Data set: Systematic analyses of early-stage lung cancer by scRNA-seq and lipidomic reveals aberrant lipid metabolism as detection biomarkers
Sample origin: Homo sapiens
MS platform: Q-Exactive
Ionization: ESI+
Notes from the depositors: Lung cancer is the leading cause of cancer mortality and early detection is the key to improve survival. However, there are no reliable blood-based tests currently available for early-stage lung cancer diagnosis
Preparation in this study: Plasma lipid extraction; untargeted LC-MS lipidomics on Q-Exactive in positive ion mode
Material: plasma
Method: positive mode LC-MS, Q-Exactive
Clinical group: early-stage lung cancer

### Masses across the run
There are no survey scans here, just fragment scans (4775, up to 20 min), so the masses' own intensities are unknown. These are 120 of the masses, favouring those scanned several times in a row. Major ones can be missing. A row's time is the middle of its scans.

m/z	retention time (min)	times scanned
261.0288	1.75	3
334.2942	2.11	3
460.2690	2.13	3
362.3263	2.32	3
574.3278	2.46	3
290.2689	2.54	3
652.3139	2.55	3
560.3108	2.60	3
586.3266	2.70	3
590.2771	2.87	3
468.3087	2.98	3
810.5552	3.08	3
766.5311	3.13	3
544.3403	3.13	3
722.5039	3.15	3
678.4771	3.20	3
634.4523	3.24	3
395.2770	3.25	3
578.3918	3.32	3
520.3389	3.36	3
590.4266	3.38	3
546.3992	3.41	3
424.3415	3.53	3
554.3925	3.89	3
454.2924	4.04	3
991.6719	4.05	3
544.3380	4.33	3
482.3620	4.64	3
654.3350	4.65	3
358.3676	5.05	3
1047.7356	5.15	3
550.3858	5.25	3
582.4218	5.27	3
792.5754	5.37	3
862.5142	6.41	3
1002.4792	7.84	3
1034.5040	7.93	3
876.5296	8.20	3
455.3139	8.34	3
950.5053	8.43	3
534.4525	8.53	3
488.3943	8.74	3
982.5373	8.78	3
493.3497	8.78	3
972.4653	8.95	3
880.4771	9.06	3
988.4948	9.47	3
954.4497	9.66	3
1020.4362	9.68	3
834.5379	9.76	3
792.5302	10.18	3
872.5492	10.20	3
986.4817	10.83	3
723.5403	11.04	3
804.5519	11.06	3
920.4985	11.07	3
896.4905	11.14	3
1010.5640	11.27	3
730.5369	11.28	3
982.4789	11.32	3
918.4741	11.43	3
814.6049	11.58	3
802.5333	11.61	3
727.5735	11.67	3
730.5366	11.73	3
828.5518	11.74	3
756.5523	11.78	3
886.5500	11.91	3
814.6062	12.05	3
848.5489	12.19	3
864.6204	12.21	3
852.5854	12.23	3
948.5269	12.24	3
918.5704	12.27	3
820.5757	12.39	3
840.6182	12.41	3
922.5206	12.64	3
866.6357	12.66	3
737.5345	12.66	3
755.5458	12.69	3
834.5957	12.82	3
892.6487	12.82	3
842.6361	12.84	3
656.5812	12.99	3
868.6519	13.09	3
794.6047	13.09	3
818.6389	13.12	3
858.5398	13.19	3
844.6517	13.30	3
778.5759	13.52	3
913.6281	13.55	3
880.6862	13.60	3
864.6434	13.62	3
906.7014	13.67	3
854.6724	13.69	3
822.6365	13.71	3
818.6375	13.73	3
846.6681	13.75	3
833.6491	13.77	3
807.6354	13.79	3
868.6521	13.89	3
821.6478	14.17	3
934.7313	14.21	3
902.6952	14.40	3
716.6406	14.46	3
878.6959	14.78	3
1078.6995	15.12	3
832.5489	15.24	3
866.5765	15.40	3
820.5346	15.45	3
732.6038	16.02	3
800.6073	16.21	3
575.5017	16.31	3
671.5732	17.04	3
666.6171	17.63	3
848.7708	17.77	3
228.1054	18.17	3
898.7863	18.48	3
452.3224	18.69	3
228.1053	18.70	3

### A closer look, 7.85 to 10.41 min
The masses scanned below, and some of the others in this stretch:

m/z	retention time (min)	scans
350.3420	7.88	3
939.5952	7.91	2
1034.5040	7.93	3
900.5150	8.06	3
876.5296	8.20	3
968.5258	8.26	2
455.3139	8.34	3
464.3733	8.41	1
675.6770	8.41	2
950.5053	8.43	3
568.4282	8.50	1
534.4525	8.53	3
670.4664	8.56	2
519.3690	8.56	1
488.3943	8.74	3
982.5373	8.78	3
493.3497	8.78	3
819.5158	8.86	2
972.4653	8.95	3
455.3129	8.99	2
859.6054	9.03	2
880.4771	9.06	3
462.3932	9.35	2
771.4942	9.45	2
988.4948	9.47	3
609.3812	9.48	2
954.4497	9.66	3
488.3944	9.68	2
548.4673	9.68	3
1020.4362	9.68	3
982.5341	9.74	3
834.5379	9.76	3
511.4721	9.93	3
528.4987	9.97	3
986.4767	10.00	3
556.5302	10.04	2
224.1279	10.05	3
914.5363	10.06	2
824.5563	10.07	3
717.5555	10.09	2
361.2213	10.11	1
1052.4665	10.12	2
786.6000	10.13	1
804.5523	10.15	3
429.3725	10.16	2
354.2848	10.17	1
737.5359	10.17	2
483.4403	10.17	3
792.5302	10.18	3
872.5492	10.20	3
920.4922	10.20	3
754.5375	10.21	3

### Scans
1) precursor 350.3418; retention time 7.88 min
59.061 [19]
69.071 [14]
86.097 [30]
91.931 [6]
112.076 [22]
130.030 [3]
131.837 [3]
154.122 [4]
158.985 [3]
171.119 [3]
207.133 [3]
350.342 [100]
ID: Ion C23H44NO+, likely [M+H]+ of C23H43NO; structure open. Estimated probability 0.84. Likely class: Piperidines.

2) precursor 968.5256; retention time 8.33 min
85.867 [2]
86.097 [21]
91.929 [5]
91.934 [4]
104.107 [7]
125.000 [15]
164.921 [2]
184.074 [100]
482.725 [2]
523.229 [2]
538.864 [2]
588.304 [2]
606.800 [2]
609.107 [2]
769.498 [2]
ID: Fragments with one fitting formula: 104.107 C5H14NO+, 86.097 C5H12N+.

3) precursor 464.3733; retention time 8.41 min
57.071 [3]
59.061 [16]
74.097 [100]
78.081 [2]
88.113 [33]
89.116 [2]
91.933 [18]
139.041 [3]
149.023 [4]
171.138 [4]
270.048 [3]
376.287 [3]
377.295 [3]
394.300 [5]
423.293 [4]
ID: Best ion formula, uncertain: C28H50NO4+. This scan alone may not settle the call. Estimated probability 0.83.

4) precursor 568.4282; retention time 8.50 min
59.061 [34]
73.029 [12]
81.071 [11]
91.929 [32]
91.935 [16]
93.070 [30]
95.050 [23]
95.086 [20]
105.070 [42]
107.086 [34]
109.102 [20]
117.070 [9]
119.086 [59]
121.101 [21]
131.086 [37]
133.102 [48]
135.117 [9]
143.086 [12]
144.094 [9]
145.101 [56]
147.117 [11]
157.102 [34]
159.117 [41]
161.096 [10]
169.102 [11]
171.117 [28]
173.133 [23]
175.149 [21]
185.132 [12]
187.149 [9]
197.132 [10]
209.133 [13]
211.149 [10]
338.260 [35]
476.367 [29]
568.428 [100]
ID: Fragments with one fitting formula: 159.117 C12H15+, 133.102 C10H13+, 131.086 C10H11+, 119.086 C9H11+, 105.070 C8H9+.

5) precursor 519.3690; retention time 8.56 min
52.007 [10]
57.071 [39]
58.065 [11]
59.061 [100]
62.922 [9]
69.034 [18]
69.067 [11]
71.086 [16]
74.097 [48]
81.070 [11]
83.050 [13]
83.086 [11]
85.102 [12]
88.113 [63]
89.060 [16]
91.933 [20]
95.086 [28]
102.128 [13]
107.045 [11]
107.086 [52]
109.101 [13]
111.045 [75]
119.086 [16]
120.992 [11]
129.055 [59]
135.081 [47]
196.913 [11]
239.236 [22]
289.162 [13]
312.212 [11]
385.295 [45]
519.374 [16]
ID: Fragments with one fitting formula: 107.086 C8H11+, 88.113 C5H14N+, 74.097 C4H12N+, 59.061 C2H7N2+, 57.071 C4H9+.

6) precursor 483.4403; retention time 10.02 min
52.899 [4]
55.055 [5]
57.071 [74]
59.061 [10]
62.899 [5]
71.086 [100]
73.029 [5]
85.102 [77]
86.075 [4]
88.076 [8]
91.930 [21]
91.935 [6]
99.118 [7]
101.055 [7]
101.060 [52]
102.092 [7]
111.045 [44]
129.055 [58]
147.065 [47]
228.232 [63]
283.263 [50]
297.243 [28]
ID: Fragments: 129.055 C6H9O3+, 85.102 C6H13+, 71.086 C5H11+, 57.071 C4H9+. Ion C30H59O4+, likely [M+H]+ of C30H58O4; structure open. Estimated probability 0.97. Likely class: Fatty Acyls.
Structure candidates for C30H58O4 [M+H]+, most likely first: bis(10-methylundecyl) hexanedioate, CC(C)CCCCCCCCCOC(=O)CCCCC(=O)OCCCCCCCCCC(C)C 0.12; didodecyl hexanedioate, CCCCCCCCCCCCOC(=O)CCCCC(=O)OCCCCCCCCCCCC 0.08; bis(2-butyloctyl) hexanedioate, CCCCCCC(CCCC)COC(=O)CCCCC(=O)OCC(CCCC)CCCCCC 0.04; bis(2-ethyldecyl) hexanedioate, CCCCCCCCC(CC)COC(=O)CCCCC(=O)OCC(CC)CCCCCCCC 0.03; other 0.73

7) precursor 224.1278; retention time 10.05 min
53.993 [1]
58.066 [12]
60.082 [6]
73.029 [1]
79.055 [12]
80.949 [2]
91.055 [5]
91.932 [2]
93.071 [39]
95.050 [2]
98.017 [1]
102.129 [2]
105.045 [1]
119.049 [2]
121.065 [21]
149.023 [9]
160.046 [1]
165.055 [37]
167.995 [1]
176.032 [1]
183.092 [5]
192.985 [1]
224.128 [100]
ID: Fragments: 165.055 C9H9O3+, 93.071 C7H9+. The ion is C12H18NO3+. Estimated probability 1.00.
Structure candidates for C12H18NO3 [M]+, most likely first: tyrosine betaine, C[N+](C)(C)C(Cc1ccc(O)cc1)C(=O)O 0.10; C[N+](C)(C)CC(OC(=O)O)c1ccccc1 (in silico) 0.05; other 0.85

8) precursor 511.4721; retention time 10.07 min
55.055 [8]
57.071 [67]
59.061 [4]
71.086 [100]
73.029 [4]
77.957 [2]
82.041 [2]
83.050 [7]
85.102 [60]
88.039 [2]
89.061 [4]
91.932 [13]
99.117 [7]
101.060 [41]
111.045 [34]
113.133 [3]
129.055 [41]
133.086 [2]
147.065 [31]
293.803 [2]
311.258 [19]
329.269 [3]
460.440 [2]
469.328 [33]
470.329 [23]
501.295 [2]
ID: Fragment formulas: 85.102 C6H13+, 71.086 C5H11+, 57.071 C4H9+. The ion is C32H63O4+. Estimated probability 0.99. Likely class: Fatty Acyls.

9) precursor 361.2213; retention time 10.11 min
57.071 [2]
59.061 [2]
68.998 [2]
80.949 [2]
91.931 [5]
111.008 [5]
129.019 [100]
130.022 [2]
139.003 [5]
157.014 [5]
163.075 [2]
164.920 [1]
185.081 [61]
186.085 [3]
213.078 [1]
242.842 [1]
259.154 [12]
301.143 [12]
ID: Assigned product ions: 185.081 C9H13O4+, 129.019 C5H5O4+. Level 2: Tributyl citrate | C18H32O7 | [M+H]+ | CCCCOC(=O)CC(O)(CC(=O)OCCCC)C(=O)OCCCC Isomers are not excluded. Compound class: Carboxylic acids and derivatives.

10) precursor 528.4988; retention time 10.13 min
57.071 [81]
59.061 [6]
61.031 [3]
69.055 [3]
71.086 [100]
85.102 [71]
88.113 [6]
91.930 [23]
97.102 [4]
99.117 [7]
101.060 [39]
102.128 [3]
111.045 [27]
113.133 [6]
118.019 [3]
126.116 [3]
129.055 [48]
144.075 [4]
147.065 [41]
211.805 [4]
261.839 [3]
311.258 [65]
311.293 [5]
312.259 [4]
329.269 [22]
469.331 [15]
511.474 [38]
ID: Assigned product ions: 85.102 C6H13+, 71.086 C5H11+, 57.071 C4H9+. The ion is C32H66NO4+. Estimated probability 1.00. Likely class: Fatty Acyls.

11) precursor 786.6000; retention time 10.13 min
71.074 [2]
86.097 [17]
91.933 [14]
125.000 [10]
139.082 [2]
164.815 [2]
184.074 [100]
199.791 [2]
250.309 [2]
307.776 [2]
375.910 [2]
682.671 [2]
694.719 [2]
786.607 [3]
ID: Assigned ions: 125.000 C2H6O4P+, 86.097 C5H12N+. Level 3: PC 36:2 | C44H84NO8P | [M+H]+. Only the total of carbons and double bonds is known.

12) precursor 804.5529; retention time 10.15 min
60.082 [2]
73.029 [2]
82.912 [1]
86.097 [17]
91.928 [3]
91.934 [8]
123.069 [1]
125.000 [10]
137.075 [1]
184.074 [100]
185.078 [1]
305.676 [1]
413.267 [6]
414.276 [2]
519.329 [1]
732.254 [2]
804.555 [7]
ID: Peaks explained: 413.267 C19H42O7P+, 125.000 C2H6O4P+, 86.097 C5H12N+. PC 38:7, C46H78NO8P, [M+H]+; phosphatidylcholine by its class-specific fragments. Only the total of carbons and double bonds is known.

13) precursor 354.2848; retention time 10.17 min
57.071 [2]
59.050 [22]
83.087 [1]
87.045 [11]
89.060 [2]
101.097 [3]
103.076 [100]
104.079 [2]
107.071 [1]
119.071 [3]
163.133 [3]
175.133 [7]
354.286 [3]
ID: Fragment formulas: 175.133 C9H19O3+, 103.076 C5H11O2+, 87.045 C4H7O2+, 59.050 C3H7O+. Ion C17H40NO6+, likely [M+NH4]+ of C17H36O6; structure open. Estimated probability 0.95.
Structure candidates for C17H36O6 [M+NH4]+, most likely first: CCCCOCCOCCOCOCCOCCOCCCC 0.42; other 0.58

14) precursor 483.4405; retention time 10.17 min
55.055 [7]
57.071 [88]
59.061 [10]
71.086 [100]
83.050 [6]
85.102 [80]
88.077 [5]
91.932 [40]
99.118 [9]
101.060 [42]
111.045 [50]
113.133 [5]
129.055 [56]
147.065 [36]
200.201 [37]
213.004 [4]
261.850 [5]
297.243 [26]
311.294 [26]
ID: Peaks explained: 85.102 C6H13+, 71.086 C5H11+, 57.071 C4H9+. Ion C30H59O4+, likely [M+H]+ of C30H58O4; structure open. Estimated probability 0.97.
Structure candidates for C30H58O4 [M+H]+, most likely first: bis(10-methylundecyl) hexanedioate, CC(C)CCCCCCCCCOC(=O)CCCCC(=O)OCCCCCCCCCC(C)C 0.24; didodecyl hexanedioate, CCCCCCCCCCCCOC(=O)CCCCC(=O)OCCCCCCCCCCCC 0.09; bis(2-ethyldecyl) hexanedioate, CCCCCCCCC(CC)COC(=O)CCCCC(=O)OCC(CC)CCCCCCCC 0.05; bis(2-butyloctyl) hexanedioate, CCCCCCC(CCCC)COC(=O)CCCCC(=O)OCC(CCCC)CCCCCC 0.04; other 0.58

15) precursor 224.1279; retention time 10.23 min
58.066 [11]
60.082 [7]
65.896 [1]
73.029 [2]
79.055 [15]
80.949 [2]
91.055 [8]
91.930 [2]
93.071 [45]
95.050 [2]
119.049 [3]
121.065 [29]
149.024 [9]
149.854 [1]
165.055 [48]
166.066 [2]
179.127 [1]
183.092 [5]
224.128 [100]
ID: The ion is C12H18NO3+. Estimated probability 1.00.
Structure candidates for C12H18NO3 [M]+, most likely first: tyrosine betaine, C[N+](C)(C)C(Cc1ccc(O)cc1)C(=O)O 0.10; C[N+](C)(C)CC(OC(=O)O)c1ccccc1 (in silico) 0.05; other 0.85

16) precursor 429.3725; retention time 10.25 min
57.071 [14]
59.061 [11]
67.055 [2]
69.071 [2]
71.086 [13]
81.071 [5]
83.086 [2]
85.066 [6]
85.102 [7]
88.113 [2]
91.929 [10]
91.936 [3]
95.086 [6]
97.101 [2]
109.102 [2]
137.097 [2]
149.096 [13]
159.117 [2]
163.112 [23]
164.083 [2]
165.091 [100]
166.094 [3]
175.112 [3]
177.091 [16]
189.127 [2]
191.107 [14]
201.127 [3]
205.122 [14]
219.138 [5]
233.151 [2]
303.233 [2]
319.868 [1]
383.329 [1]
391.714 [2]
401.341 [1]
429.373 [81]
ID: Assigned ions: 205.122 C13H17O2+, 177.091 C11H13O2+, 165.091 C10H13O2+, 163.112 C11H15O+. The ion is C29H49O2+. Estimated probability 0.98. Likely class: Prenol lipids.
Structure candidates for C29H48O2 [M+H]+, most likely first: Cc1c(C)c2c(c(C)c1O)CCC(C)(C=CCC(C)CCCC(C)CCCC(C)C)O2 0.26; other 0.74

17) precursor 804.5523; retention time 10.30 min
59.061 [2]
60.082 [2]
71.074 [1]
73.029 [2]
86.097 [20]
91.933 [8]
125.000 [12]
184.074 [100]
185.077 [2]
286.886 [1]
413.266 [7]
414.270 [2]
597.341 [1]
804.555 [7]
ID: Fragment formulas: 413.266 C19H42O7P+, 125.000 C2H6O4P+, 86.097 C5H12N+. Fragments are those of a phosphatidylcholine. Mass fits PC 38:7, C46H78NO8P, as [M+H]+.

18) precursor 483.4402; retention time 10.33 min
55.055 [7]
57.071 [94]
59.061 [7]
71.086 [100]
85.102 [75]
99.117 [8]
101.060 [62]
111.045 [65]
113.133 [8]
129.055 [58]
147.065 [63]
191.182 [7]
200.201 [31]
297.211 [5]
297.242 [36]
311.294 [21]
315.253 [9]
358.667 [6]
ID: Peaks explained: 85.102 C6H13+, 71.086 C5H11+, 57.071 C4H9+. Ion C30H59O4+, likely [M+H]+ of C30H58O4; structure open. Estimated probability 0.97. Likely class: Fatty Acyls.
Structure candidates for C30H58O4 [M+H]+, most likely first: bis(10-methylundecyl) hexanedioate, CC(C)CCCCCCCCCOC(=O)CCCCC(=O)OCCCCCCCCCC(C)C 0.24; didodecyl hexanedioate, CCCCCCCCCCCCOC(=O)CCCCC(=O)OCCCCCCCCCCCC 0.09; bis(2-ethyldecyl) hexanedioate, CCCCCCCCC(CC)COC(=O)CCCCC(=O)OCC(CC)CCCCCCCC 0.05; bis(2-butyloctyl) hexanedioate, CCCCCCC(CCCC)COC(=O)CCCCC(=O)OCC(CCCC)CCCCCC 0.04; other 0.58

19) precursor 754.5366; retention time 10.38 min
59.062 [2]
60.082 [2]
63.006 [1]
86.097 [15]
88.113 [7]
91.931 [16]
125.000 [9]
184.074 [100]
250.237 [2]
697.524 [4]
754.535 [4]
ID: Assigned ions: 125.000 C2H6O4P+, 88.113 C5H14N+, 86.097 C5H12N+. phosphatidylcholine; PC 34:4; C42H76NO8P; [M+H]+.

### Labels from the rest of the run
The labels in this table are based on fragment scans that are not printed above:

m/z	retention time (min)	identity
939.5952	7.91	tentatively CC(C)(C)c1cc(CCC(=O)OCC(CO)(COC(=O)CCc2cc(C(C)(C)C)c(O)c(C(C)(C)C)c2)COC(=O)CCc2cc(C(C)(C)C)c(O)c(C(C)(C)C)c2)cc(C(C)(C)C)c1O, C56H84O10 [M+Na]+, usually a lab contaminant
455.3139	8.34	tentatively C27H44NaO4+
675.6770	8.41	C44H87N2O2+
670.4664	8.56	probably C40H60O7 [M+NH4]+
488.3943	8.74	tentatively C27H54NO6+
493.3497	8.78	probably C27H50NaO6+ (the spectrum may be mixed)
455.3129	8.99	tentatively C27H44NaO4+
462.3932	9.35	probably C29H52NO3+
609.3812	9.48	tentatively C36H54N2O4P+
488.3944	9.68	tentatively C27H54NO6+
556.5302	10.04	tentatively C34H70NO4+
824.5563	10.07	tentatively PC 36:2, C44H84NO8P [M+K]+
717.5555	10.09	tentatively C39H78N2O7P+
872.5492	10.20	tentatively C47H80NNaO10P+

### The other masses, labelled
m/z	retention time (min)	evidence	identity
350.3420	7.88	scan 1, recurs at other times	probably C23H43NO [M+H]+ (perhaps background, or a peak's tail)
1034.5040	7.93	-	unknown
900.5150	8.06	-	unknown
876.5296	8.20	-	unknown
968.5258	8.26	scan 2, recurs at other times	unknown (perhaps background, or a peak's tail)
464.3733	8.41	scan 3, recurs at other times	tentatively C28H50NO4+ (perhaps background, or a peak's tail)
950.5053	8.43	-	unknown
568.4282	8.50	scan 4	unknown
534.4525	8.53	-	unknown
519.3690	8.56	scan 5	unknown
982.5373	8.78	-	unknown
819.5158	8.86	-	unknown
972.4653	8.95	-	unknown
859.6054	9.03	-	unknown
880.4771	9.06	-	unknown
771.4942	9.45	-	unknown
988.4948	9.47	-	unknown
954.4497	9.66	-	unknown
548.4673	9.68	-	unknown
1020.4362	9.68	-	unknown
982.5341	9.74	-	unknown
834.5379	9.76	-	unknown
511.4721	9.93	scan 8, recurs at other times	C32H63O4+ (perhaps background, or a peak's tail)
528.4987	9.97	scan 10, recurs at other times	C32H66NO4+ (perhaps background, or a peak's tail)
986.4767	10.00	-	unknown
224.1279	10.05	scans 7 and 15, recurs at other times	C12H18NO3+ (perhaps background, or a peak's tail)
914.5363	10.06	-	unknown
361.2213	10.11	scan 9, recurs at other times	putatively Tributyl citrate, C18H32O7 [M+H]+, usually a lab contaminant (perhaps background, or a peak's tail)
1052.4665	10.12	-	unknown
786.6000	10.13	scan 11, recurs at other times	PC 36:2, C44H84NO8P [M+H]+ (perhaps background, or a peak's tail)
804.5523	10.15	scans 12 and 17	PC 38:7, C46H78NO8P [M+H]+
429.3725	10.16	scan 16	C29H49O2+
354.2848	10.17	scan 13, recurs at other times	probably C17H36O6 [M+NH4]+ (perhaps background, or a peak's tail)
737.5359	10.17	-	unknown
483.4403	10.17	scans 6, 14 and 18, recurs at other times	probably C30H58O4 [M+H]+ (perhaps background, or a peak's tail)
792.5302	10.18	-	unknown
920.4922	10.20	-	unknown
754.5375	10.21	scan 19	PC 34:4, C42H76NO8P [M+H]+